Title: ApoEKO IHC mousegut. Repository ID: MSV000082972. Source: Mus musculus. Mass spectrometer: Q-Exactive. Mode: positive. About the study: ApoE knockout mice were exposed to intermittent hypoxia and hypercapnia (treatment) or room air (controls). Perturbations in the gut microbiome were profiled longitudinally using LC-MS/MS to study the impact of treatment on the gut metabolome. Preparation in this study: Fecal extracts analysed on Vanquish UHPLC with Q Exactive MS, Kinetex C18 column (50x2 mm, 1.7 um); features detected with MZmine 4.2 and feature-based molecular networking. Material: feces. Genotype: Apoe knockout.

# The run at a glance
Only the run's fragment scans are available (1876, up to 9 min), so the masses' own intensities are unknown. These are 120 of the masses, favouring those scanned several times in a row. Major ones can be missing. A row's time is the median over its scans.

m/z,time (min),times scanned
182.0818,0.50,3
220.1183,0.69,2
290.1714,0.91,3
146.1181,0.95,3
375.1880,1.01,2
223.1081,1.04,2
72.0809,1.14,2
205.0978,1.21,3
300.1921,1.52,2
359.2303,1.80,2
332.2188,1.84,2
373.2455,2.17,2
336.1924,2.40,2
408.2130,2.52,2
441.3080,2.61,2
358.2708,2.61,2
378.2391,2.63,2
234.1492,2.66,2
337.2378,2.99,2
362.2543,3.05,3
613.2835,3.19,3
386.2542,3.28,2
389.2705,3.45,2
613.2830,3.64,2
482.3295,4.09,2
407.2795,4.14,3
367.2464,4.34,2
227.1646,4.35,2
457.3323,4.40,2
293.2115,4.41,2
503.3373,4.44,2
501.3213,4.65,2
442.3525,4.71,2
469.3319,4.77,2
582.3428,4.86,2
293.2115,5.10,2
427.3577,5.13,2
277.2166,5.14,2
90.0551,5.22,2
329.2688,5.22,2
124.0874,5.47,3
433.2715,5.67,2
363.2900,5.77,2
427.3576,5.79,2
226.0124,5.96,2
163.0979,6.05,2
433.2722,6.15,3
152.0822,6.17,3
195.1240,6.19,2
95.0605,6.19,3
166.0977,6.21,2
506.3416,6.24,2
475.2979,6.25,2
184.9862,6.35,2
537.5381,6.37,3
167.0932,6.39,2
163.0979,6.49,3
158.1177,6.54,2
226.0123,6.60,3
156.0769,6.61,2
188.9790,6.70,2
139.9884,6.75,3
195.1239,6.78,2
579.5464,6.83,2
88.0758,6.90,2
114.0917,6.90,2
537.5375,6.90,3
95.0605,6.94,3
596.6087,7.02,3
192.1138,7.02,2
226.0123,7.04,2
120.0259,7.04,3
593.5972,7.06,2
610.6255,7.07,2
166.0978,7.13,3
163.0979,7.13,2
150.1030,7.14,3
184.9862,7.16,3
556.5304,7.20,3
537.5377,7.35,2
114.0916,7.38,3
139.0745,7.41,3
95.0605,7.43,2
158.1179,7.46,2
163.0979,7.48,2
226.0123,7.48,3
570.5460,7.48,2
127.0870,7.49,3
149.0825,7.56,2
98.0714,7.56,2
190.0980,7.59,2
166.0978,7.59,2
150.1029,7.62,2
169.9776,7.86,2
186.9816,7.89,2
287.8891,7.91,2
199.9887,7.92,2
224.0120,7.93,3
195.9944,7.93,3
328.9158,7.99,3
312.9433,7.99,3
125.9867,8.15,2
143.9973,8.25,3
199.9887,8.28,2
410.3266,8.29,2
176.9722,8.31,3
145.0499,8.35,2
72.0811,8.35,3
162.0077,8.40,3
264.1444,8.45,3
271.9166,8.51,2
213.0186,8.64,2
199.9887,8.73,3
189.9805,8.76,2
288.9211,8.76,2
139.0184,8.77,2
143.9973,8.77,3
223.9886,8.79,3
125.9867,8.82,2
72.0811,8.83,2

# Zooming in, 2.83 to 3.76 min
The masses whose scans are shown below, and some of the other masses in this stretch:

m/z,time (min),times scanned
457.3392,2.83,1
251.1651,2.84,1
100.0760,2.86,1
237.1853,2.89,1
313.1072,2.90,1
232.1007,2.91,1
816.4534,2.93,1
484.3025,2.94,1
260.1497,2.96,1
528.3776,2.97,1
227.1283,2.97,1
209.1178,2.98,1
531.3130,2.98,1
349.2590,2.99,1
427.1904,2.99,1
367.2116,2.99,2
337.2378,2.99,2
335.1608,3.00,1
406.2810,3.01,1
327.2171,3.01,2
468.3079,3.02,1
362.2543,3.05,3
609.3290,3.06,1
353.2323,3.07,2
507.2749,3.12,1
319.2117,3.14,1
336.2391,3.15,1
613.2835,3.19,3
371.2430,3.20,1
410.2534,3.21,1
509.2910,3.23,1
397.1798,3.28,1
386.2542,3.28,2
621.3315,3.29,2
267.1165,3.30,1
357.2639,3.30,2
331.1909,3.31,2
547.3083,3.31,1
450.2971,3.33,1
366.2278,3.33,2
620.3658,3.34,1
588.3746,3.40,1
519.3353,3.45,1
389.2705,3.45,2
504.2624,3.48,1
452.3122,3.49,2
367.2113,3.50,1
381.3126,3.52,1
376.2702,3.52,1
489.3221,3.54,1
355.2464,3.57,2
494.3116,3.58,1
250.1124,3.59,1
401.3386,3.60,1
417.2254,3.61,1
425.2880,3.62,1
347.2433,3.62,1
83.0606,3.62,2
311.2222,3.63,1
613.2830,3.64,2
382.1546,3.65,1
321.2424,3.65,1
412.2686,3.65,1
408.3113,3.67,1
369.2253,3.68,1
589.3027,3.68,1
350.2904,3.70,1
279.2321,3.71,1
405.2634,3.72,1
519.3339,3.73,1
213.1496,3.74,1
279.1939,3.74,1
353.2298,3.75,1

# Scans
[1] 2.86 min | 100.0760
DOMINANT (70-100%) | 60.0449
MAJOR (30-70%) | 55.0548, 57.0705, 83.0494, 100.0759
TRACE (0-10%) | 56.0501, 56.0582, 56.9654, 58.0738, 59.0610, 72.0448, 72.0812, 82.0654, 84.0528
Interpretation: The ion is C5H10NO+.
Peaks: 55.0548 = C4H7+ | 57.0705 = C4H9+ | 60.0449 = C2H6NO+ | 83.0494 = C5H7O+ | 100.0759 = precursor

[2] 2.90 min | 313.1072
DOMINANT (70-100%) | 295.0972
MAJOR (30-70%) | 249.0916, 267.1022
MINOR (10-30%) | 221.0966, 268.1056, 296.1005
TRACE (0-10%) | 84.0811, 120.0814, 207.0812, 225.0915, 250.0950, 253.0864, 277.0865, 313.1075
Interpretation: C18H17O5+; most likely C18H16O5 as [M+H]+. No structure assigned.
Peaks: 221.0966 = C16H13O+ | 225.0915 = C15H13O2+ | 249.0916 = C17H13O2+ | 253.0864 = C16H13O3+ | 267.1022 = C17H15O3+ | 277.0865 = C18H13O3+ | 295.0972 = C18H15O4+ | 313.1075 = precursor

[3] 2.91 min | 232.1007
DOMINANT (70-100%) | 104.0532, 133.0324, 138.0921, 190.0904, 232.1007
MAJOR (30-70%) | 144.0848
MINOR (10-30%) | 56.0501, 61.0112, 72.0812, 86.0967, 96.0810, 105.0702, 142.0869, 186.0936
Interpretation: Tentative composition C10H18NO3S+. Likely class: Carboxylic acids and derivatives.
Ranked candidates for C10H17NO3S [M+H]+: CSCCC(NC(C)=CC(C)=O)C(=O)O (in silico) (0.19) | other (0.81)
Peaks: 56.0501 = C3H6N+ | 61.0112 = C2H5S+ | 72.0812 = C4H10N+ | 86.0967 = C5H12N+ | 96.0810 = C6H10N+ | 104.0532 = C4H10NS+ | 105.0702 = C8H9+ | 133.0324 = C5H9O2S+ | 138.0921 = C8H12NO+ | 142.0869 = C7H12NO2+ | 144.0848 = C7H14NS+ | 190.0904 = C8H16NO2S+ | 232.1007 = precursor

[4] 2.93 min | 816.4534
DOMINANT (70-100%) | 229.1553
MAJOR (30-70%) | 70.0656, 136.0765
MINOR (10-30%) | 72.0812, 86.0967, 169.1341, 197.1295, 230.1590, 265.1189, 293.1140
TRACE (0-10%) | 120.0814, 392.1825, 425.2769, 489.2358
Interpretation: C40H62N7O11+; most likely C40H61N7O11 as [M+H]+. No structure assigned. Likely class: Carboxylic acids and derivatives.
Peaks: 70.0656 = C4H8N+ | 72.0812 = C4H10N+ | 86.0967 = C5H12N+ | 120.0814 = C8H10N+ | 136.0765 = C8H10NO+ | 169.1341 = C9H17N2O+ | 197.1295 = C10H17N2O2+ | 229.1553 = C11H21N2O3+ | 265.1189 = C13H17N2O4+ | 293.1140 = C14H17N2O5+ | 392.1825 = C19H26N3O6+

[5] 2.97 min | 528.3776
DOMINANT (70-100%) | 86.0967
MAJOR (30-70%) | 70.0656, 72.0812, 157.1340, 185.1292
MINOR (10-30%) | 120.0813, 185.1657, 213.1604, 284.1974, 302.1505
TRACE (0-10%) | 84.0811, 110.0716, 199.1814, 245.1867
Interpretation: C26H50N5O6+; most likely C26H49N5O6 as [M+H]+. No structure assigned.
Peaks: 70.0656 = C4H8N+ | 72.0812 = C4H10N+ | 84.0811 = C5H10N+ | 86.0967 = C5H12N+ | 110.0716 = C5H8N3+ | 120.0813 = C8H10N+ | 157.1340 = C8H17N2O+ | 185.1292 = C9H17N2O2+ | 185.1657 = C10H21N2O+ | 199.1814 = C11H23N2O+ | 213.1604 = C11H21N2O2+ | 245.1867 = C12H25N2O3+ | 284.1974 = C14H26N3O3+

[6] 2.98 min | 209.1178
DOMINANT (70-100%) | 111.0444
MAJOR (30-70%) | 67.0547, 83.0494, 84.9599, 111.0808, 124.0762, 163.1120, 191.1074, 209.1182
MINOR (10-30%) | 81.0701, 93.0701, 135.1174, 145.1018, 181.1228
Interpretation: The ion is C12H17O3+.
Peaks: 67.0547 = C5H7+ | 81.0701 = C6H9+ | 83.0494 = C5H7O+ | 93.0701 = C7H9+ | 111.0444 = C6H7O2+ | 111.0808 = C7H11O+ | 135.1174 = C10H15+ | 145.1018 = C11H13+ | 163.1120 = C11H15O+ | 181.1228 = C11H17O2+ | 191.1074 = C12H15O2+ | 209.1182 = precursor

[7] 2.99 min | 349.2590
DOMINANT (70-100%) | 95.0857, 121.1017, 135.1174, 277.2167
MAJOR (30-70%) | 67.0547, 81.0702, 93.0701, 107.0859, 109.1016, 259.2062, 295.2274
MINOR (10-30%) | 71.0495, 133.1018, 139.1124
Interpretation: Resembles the [M+H]+ spectrum of FA 18:1;O2 (m/z 315.2530); the precursor differs by +H2O2. (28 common, 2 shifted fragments) Likely C18H36O6, observed as [M+H]+. The link is tentative.
Peaks: 67.0547 = C5H7+ | 71.0495 = C4H7O+ | 81.0702 = C6H9+ | 93.0701 = C7H9+ | 95.0857 = C7H11+ | 107.0859 = C8H11+ | 109.1016 = C8H13+ | 135.1174 = C10H15+ | 139.1124 = C9H15O+ | 295.2274 = C18H31O3+

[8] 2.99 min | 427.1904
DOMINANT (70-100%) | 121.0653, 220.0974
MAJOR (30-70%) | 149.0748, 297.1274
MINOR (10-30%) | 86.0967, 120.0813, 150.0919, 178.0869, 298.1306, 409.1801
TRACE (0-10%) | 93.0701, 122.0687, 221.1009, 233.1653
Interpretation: C20H31N2O6S+; most likely C20H30N2O6S as [M+H]+. No structure assigned.
Peaks: 86.0967 = C5H12N+ | 93.0701 = C7H9+ | 120.0813 = C8H10N+ | 121.0653 = C8H9O+ | 149.0748 = C5H13N2OS+ | 150.0919 = C9H12NO+ | 178.0869 = C10H12NO2+ | 220.0974 = C12H14NO3+ | 233.1653 = C14H21N2O+ | 297.1274 = C14H21N2O3S+ | 409.1801 = C20H29N2O5S+

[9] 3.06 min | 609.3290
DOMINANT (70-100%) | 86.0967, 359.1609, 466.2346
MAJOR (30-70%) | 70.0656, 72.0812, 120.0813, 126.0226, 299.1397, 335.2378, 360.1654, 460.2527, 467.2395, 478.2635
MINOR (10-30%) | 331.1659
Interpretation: C33H45N4O7+; most likely C33H44N4O7 as [M+H]+. No structure assigned. Likely class: Tetrapyrroles and derivatives.
Peaks: 70.0656 = C4H8N+ | 72.0812 = C4H10N+ | 86.0967 = C5H12N+ | 120.0813 = C8H10N+ | 299.1397 = C17H19N2O3+ | 331.1659 = C18H23N2O4+ | 335.2378 = C24H31O+ | 359.1609 = C19H23N2O5+ | 460.2527 = C32H32N2O+• | 466.2346 = C26H32N3O5+ | 478.2635 = C32H34N2O2+•

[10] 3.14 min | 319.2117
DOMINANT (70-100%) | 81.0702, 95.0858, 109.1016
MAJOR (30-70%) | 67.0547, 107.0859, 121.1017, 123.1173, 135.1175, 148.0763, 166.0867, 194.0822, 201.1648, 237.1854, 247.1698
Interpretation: C16H31O6+; most likely C16H30O6 as [M+H]+. No structure assigned. Likely class: Fatty Acyls.
Ranked candidates for C16H30O6 [M+H]+: 7,8-dihydroxyhexadecanedioic acid, O=C(O)CCCCCCCC(O)C(O)CCCCCC(=O)O (0.23) | other (0.77)
Peaks: 67.0547 = C5H7+ | 81.0702 = C6H9+ | 95.0858 = C7H11+ | 107.0859 = C8H11+ | 109.1016 = C8H13+ | 123.1173 = C9H15+ | 135.1175 = C10H15+ | 201.1648 = C15H21+ | 237.1854 = C15H25O2+ | 247.1698 = C16H23O2+

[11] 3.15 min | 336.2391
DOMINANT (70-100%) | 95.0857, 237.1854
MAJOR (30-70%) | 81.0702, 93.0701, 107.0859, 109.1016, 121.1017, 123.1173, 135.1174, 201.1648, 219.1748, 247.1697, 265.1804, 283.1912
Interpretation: Appears at about the same time as scan 10, and together they fit one molecule, C16H30O6, as [M+H]+ there and [M+NH4]+ here. That would make the ion C16H34NO6+.
Peaks: 81.0702 = C6H9+ | 93.0701 = C7H9+ | 95.0857 = C7H11+ | 107.0859 = C8H11+ | 109.1016 = C8H13+ | 123.1173 = C9H15+ | 135.1174 = C10H15+ | 201.1648 = C15H21+ | 219.1748 = C15H23O+ | 237.1854 = C15H25O2+ | 247.1697 = C16H23O2+ | 265.1804 = C16H25O3+ | 283.1912 = C16H27O4+

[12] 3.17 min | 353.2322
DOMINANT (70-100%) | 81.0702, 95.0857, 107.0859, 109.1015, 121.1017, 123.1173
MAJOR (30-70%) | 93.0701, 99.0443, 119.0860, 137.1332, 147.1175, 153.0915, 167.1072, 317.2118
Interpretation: Level 3: related to FA 20:3;O2, with +O -H2 (+13.9793 Da). (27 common, 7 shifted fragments) Likely C20H32O5, observed as [M+H]+. Treat the relationship as a lead only.
Peaks: 81.0702 = C6H9+ | 93.0701 = C7H9+ | 95.0857 = C7H11+ | 107.0859 = C8H11+ | 109.1015 = C8H13+ | 119.0860 = C9H11+ | 123.1173 = C9H15+ | 137.1332 = C10H17+ | 147.1175 = C11H15+ | 153.0915 = C9H13O2+ | 317.2118 = C20H29O3+

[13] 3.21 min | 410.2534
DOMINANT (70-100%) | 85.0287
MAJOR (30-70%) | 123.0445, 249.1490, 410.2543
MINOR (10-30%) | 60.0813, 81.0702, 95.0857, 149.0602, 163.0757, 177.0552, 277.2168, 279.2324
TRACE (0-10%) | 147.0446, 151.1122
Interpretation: CAR 15:4;O2, C22H35NO6, [M+H]+; acylcarnitine by its class-specific fragments.
Peaks: 60.0813 = C3H10N+ | 81.0702 = C6H9+ | 85.0287 = C4H5O2+ | 95.0857 = C7H11+ | 123.0445 = C7H7O2+ | 147.0446 = C9H7O2+ | 149.0602 = C9H9O2+ | 151.1122 = C10H15O+ | 163.0757 = C10H11O2+ | 177.0552 = C10H9O3+ | 249.1490 = C15H21O3+ | 277.2168 = C18H29O2+ | 279.2324 = C18H31O2+ | 410.2543 = precursor

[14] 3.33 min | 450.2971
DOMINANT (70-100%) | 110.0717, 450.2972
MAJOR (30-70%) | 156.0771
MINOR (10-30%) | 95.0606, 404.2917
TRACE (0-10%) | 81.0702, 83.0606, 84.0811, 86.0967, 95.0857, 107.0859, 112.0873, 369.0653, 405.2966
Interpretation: C24H40N3O5+; most likely C24H39N3O5 as [M+H]+. No structure assigned. Likely class: Carboxylic acids and derivatives.
Peaks: 81.0702 = C6H9+ | 83.0606 = C4H7N2+ | 84.0811 = C5H10N+ | 86.0967 = C5H12N+ | 95.0606 = C5H7N2+ | 95.0857 = C7H11+ | 107.0859 = C8H11+ | 110.0717 = C5H8N3+ | 112.0873 = C5H10N3+ | 156.0771 = C6H10N3O2+ | 404.2917 = C23H38N3O3+ | 450.2972 = precursor

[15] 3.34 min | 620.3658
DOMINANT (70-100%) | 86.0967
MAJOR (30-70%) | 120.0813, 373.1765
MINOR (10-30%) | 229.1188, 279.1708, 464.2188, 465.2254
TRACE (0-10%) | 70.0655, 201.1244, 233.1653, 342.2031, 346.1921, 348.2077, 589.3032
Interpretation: C31H50N5O8+; most likely C31H49N5O8 as [M+H]+. No structure assigned.
Peaks: 70.0655 = C4H8N+ | 86.0967 = C5H12N+ | 120.0813 = C8H10N+ | 201.1244 = C9H17N2O3+ | 229.1188 = C10H17N2O4+ | 233.1653 = C14H21N2O+ | 279.1708 = C15H23N2O3+ | 342.2031 = C16H28N3O5+ | 373.1765 = C20H25N2O5+ | 465.2254 = C23H33N2O8+

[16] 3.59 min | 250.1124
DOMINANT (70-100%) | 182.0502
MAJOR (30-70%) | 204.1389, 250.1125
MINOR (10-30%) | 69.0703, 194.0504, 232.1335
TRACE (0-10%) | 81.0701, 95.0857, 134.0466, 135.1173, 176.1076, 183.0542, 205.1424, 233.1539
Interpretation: Tentatively N-(3-methylbut-2-enyl)-2-methylsulfanyl-7H-purin-6-amine, CSc1nc(NCC=C(C)C)c2[nH]cnc2n1 (C11H15N5S, [M+H]+). Likely class: Imidazopyrimidines.
Ranked candidates for C11H15N5S [M+H]+: N-(3-methylbut-2-enyl)-2-methylsulfanyl-7H-purin-6-amine, CSc1nc(NCC=C(C)C)c2[nH]cnc2n1 (0.67) | other (0.33)
Peaks: 69.0703 = C5H9+ | 81.0701 = C6H9+ | 95.0857 = C7H11+ | 182.0502 = C6H8N5S+ | 194.0504 = C7H8N5S+ | 250.1125 = precursor

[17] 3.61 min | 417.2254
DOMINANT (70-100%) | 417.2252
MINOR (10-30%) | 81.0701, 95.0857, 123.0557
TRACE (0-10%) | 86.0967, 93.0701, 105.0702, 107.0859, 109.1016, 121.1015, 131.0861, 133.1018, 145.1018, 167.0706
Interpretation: Ranked ion formulas (unconfirmed): C20H29N6O4+, score 0.56. The first would be C20H28N6O4 as [M+H]+. Assuming C20H29N6O4+: peaks explained: 167.0706 C9H11O3+, 145.1018 C11H13+, 133.1018 C10H13+, 131.0861 C10H11+, 123.0557 C6H7N2O+, 109.1016 C8H13+, 107.0859 C8H11+, 105.0702 C8H9+, 95.0857 C7H11+, 93.0701 C7H9+, 86.0967 C5H12N+, 81.0701 C6H9+.

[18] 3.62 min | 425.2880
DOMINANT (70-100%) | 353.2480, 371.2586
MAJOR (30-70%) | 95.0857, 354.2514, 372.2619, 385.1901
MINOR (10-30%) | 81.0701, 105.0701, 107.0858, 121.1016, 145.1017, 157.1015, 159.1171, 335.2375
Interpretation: Small ions: 159.1171 C12H15+, 157.1015 C12H13+, 145.1017 C11H13+, 107.0858 C8H11+, 105.0701 C8H9+, 95.0857 C7H11+, 81.0701 C6H9+.

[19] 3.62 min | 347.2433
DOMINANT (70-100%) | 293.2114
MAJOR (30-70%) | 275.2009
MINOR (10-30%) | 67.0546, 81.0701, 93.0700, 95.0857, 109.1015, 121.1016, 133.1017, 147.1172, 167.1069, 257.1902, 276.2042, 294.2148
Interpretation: C18H35O6+; most likely C18H34O6 as [M+H]+. No structure assigned. Likely class: Fatty Acyls.
Peaks: 67.0546 = C5H7+ | 81.0701 = C6H9+ | 93.0700 = C7H9+ | 95.0857 = C7H11+ | 109.1015 = C8H13+ | 133.1017 = C10H13+ | 147.1172 = C11H15+ | 167.1069 = C10H15O2+ | 257.1902 = C18H25O+ | 275.2009 = C18H27O2+ | 293.2114 = C18H29O3+

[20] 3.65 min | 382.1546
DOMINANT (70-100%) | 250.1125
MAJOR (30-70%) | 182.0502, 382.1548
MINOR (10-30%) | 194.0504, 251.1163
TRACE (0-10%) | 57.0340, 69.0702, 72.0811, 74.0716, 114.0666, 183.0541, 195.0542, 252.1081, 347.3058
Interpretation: Likely CSc1nc(NCC=C(C)C)c2ncn(C3OC(CO)C(O)C3O)c2n1 (C16H23N5O4S, [M+H]+). Likely class: Purine nucleosides.
Ranked candidates for C16H23N5O4S [M+H]+: CSc1nc(NCC=C(C)C)c2ncn(C3OC(CO)C(O)C3O)c2n1 (0.75) | other (0.25)
Peaks: 69.0702 = C5H9+ from *CC=C(C)C | 182.0502 = C6H8N5S+ | 194.0504 = C7H8N5S+ | 250.1125 = C11H16N5S+ from *n1cnc2c(NCC=C(C)C)nc(SC)nc21 | 382.1548 = precursor

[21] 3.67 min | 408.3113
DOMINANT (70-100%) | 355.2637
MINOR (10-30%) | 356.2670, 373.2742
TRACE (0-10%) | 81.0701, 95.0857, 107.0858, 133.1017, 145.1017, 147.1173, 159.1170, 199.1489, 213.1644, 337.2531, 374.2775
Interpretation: Tentatively 7alpha-hydroxy-3-oxo-5beta-cholan-24-oate, CC(CCC(=O)O)C1CCC2C3C(O)CC4CC(=O)CCC4(C)C3CCC12C or a related isomer (C24H38O4, [M+NH4]+). Likely class: Steroids and steroid derivatives.
Peaks: 81.0701 = C6H9+ | 95.0857 = C7H11+ | 107.0858 = C8H11+ | 133.1017 = C10H13+ | 145.1017 = C11H13+ | 147.1173 = C11H15+ | 159.1170 = C12H15+ | 199.1489 = C15H19+ | 213.1644 = C16H21+ | 337.2531 = C24H33O+ | 355.2637 = C24H35O2+ | 373.2742 = C24H37O3+

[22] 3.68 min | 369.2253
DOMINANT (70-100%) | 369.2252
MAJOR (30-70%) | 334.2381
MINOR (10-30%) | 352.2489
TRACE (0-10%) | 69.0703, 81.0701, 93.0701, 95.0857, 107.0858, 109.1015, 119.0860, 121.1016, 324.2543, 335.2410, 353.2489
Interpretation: Appears at about the same time as scan 19, and the two masses fit one molecule, C18H34O6, as [M+H]+ there and [M+Na]+ here. So this ion is probably C18H34NaO6+.
Peaks: 69.0703 = C5H9+ | 81.0701 = C6H9+ | 93.0701 = C7H9+ | 95.0857 = C7H11+ | 107.0858 = C8H11+ | 109.1015 = C8H13+ | 119.0860 = C9H11+ | 369.2252 = precursor

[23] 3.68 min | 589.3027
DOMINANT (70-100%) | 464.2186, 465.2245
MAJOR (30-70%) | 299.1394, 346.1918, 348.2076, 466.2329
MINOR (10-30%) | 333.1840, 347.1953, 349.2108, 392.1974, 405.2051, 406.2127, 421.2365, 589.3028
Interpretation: C33H41N4O6+; most likely C33H40N4O6 as [M+H]+. No structure assigned. Likely class: Tetrapyrroles and derivatives.
Ranked candidates for C33H40N4O6 [M+H]+: CC=C1C(=CC2=NC(=Cc3[nH]c(CC4NC(=O)C(CC)=C4C)c(C)c3CCC(=O)O)C(CCC(=O)O)=C2C)NC(=O)C1C (in silico) (0.10) | other (0.90)
Peaks: 299.1394 = C17H19N2O3+ | 333.1840 = C21H23N3O+• | 346.1918 = C22H24N3O+ | 348.2076 = C22H26N3O+ | 392.1974 = C23H26N3O3+ | 405.2051 = C24H27N3O3+• | 406.2127 = C24H28N3O3+ | 421.2365 = C25H31N3O3+• | 464.2186 = C26H30N3O5+ | 589.3028 = precursor

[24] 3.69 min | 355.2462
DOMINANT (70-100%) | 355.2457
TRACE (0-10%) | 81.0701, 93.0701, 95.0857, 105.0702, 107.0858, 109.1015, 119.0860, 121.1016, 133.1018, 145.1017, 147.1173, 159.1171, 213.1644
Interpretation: C18H36NaO5+; most likely C18H36O5 as [M+Na]+. No structure assigned. Likely class: Fatty Acyls. This ion alone may not settle the call.
Peaks: 81.0701 = C6H9+ | 93.0701 = C7H9+ | 95.0857 = C7H11+ | 105.0702 = C8H9+ | 107.0858 = C8H11+ | 109.1015 = C8H13+ | 119.0860 = C9H11+ | 133.1018 = C10H13+ | 145.1017 = C11H13+ | 147.1173 = C11H15+ | 159.1171 = C12H15+ | 213.1644 = C16H21+ | 355.2457 = precursor

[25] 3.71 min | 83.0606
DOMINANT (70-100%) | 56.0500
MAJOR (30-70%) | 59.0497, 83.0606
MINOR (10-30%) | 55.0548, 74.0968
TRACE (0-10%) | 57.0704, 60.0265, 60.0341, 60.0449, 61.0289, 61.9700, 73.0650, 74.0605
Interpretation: Tentatively Fomepizole, Cc1cn[nH]c1 (C4H6N2, [M+H]+). Likely class: Azoles.
Ranked candidates for C4H6N2 [M+H]+: Fomepizole, Cc1cn[nH]c1 (0.63) | 4-methylimidazole, Cc1cnc[nH]1 (0.06) | other (0.31)
Peaks: 56.0500 = C3H6N+ | 83.0606 = precursor

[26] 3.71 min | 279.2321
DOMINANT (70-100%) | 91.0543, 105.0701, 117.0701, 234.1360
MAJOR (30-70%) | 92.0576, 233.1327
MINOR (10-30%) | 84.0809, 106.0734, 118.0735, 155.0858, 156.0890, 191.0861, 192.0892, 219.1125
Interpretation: Small ions: 105.0701 C8H9+, 91.0543 C7H7+. Often a marker: 91.0543 (benzyl or tropylium); isomers are possible.

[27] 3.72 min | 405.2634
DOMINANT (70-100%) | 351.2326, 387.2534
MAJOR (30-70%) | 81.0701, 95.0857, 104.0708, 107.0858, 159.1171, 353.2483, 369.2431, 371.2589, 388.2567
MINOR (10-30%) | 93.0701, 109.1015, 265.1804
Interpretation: C24H37O5+; most likely C24H36O5 as [M+H]+. No structure assigned. Likely class: Steroids and steroid derivatives.
Ranked candidates for C24H36O5 [M+H]+: 6,7-diketolithocholic acid, CC(CCC(=O)O)C1CCC2C3C(=O)C(=O)C4CC(O)CCC4(C)C3CCC12C (0.08) | 3alpha,12alpha-Dihydroxy-6-oxo-5beta-chol-7-en-24-oic Acid, CC(CCC(=O)O)C1CCC2C3=CC(=O)C4CC(O)CCC4(C)C3CC(O)C21C (0.06) | 2beta,3beta-Dihydroxy-6-oxo-5alpha-chol-7-en-24-oic acid, CC(CCC(=O)O)C1CCC2C3=CC(=O)C4CC(O)C(O)CC4(C)C3CCC21C (0.05) | other (0.81)
Peaks: 81.0701 = C6H9+ | 93.0701 = C7H9+ | 95.0857 = C7H11+ | 107.0858 = C8H11+ | 109.1015 = C8H13+ | 159.1171 = C12H15+ | 265.1804 = C16H25O3+ | 351.2326 = C24H31O2+ | 369.2431 = C24H33O3+ | 387.2534 = C24H35O4+

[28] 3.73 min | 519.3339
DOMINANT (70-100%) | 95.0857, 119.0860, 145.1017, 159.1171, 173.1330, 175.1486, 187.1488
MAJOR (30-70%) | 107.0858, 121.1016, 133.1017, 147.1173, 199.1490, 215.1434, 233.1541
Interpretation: Small ions: 173.1330 C13H17+, 159.1171 C12H15+, 147.1173 C11H15+, 145.1017 C11H13+, 133.1017 C10H13+, 119.0860 C9H11+, 107.0858 C8H11+, 95.0857 C7H11+. Ranked ion formulas (unconfirmed): C31H43N4O3+, score 0.23.

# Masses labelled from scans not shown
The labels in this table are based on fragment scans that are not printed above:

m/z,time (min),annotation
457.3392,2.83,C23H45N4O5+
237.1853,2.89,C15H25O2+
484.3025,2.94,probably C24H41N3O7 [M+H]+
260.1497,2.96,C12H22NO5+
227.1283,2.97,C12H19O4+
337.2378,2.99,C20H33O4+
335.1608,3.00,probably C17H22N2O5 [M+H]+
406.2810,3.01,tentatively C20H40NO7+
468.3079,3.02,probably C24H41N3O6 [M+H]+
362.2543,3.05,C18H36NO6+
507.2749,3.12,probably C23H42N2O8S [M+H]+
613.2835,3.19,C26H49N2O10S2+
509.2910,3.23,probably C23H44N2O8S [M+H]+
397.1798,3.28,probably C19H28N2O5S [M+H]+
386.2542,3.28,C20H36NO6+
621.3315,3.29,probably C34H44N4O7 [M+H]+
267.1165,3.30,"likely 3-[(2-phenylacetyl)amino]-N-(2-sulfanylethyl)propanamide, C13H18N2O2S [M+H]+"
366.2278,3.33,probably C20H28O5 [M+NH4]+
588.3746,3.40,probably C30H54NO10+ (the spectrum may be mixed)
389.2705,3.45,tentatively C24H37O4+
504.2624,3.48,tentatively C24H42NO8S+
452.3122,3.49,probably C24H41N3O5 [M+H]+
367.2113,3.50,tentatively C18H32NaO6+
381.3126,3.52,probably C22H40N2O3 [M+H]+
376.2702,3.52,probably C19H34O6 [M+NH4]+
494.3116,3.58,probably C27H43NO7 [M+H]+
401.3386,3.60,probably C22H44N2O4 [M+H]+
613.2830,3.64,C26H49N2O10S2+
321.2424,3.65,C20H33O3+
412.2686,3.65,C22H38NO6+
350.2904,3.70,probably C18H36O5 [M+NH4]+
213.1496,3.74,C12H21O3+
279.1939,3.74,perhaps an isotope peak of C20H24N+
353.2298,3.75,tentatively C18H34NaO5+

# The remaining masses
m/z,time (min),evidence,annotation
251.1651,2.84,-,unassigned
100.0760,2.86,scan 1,C5H10NO+
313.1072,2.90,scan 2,probably C18H16O5 [M+H]+
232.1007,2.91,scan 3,tentatively C10H18NO3S+
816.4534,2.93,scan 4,probably C40H61N7O11 [M+H]+
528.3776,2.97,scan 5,probably C26H49N5O6 [M+H]+
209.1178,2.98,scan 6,C12H17O3+
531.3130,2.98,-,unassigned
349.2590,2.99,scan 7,probably C18H36O6 [M+H]+
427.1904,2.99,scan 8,probably C20H30N2O6S [M+H]+
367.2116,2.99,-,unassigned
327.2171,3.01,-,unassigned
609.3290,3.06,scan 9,probably C33H44N4O7 [M+H]+
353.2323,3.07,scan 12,probably C20H32O5 [M+H]+
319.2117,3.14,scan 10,probably C16H30O6 [M+H]+
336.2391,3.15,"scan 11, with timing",probably [M+NH4]+ of the molecule that gives 319.2117 (C16H30O6)
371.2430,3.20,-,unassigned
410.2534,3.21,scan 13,"CAR 15:4;O2, C22H35NO6 [M+H]+"
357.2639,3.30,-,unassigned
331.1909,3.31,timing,probably [M+H-H2O]+ of the molecule that gives 366.2278 (C20H28O5)
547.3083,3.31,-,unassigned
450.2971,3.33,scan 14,probably C24H39N3O5 [M+H]+
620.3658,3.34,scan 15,probably C31H49N5O8 [M+H]+
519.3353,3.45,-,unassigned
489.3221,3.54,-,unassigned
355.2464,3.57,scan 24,probably C18H36O5 [M+Na]+
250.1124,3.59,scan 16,"tentatively N-(3-methylbut-2-enyl)-2-methylsulfanyl-7H-purin-6-amine, C11H15N5S [M+H]+"
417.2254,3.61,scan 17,unassigned
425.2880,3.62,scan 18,unassigned
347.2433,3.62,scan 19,probably C18H34O6 [M+H]+
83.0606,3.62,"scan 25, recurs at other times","tentatively Fomepizole, C4H6N2 [M+H]+ (perhaps background, or a peak's tail)"
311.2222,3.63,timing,probably [M+H-2H2O]+ of the molecule that gives 347.2433 (C18H34O6)
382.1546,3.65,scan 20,"likely CSc1nc(NCC=C(C)C)c2ncn(C3OC(CO)C(O)C3O)c2n1, C16H23N5O4S [M+H]+"
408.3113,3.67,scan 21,"tentatively 7alpha-hydroxy-3-oxo-5beta-cholan-24-oate or an isomer, C24H38O4 [M+NH4]+"
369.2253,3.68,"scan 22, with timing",probably [M+Na]+ of the molecule that gives 347.2433 (C18H34O6)
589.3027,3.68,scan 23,probably C33H40N4O6 [M+H]+
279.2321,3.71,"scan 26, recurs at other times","unassigned (perhaps background, or a peak's tail)"
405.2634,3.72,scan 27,probably C24H36O5 [M+H]+
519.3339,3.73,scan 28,unassigned

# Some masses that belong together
- At 3.14 min, 2 masses probably come from one molecule, C16H30O6: 319.2117 [M+H]+ and 336.2391 [M+NH4]+.
- At 3.33 min, 2 masses probably come from one molecule, C20H28O5: 366.2278 [M+NH4]+ and 331.1909 [M+H-H2O]+.
- At 3.62 min, 3 masses probably come from one molecule, C18H34O6: 347.2433 [M+H]+, 369.2253 [M+Na]+ and 311.2222 [M+H-2H2O]+.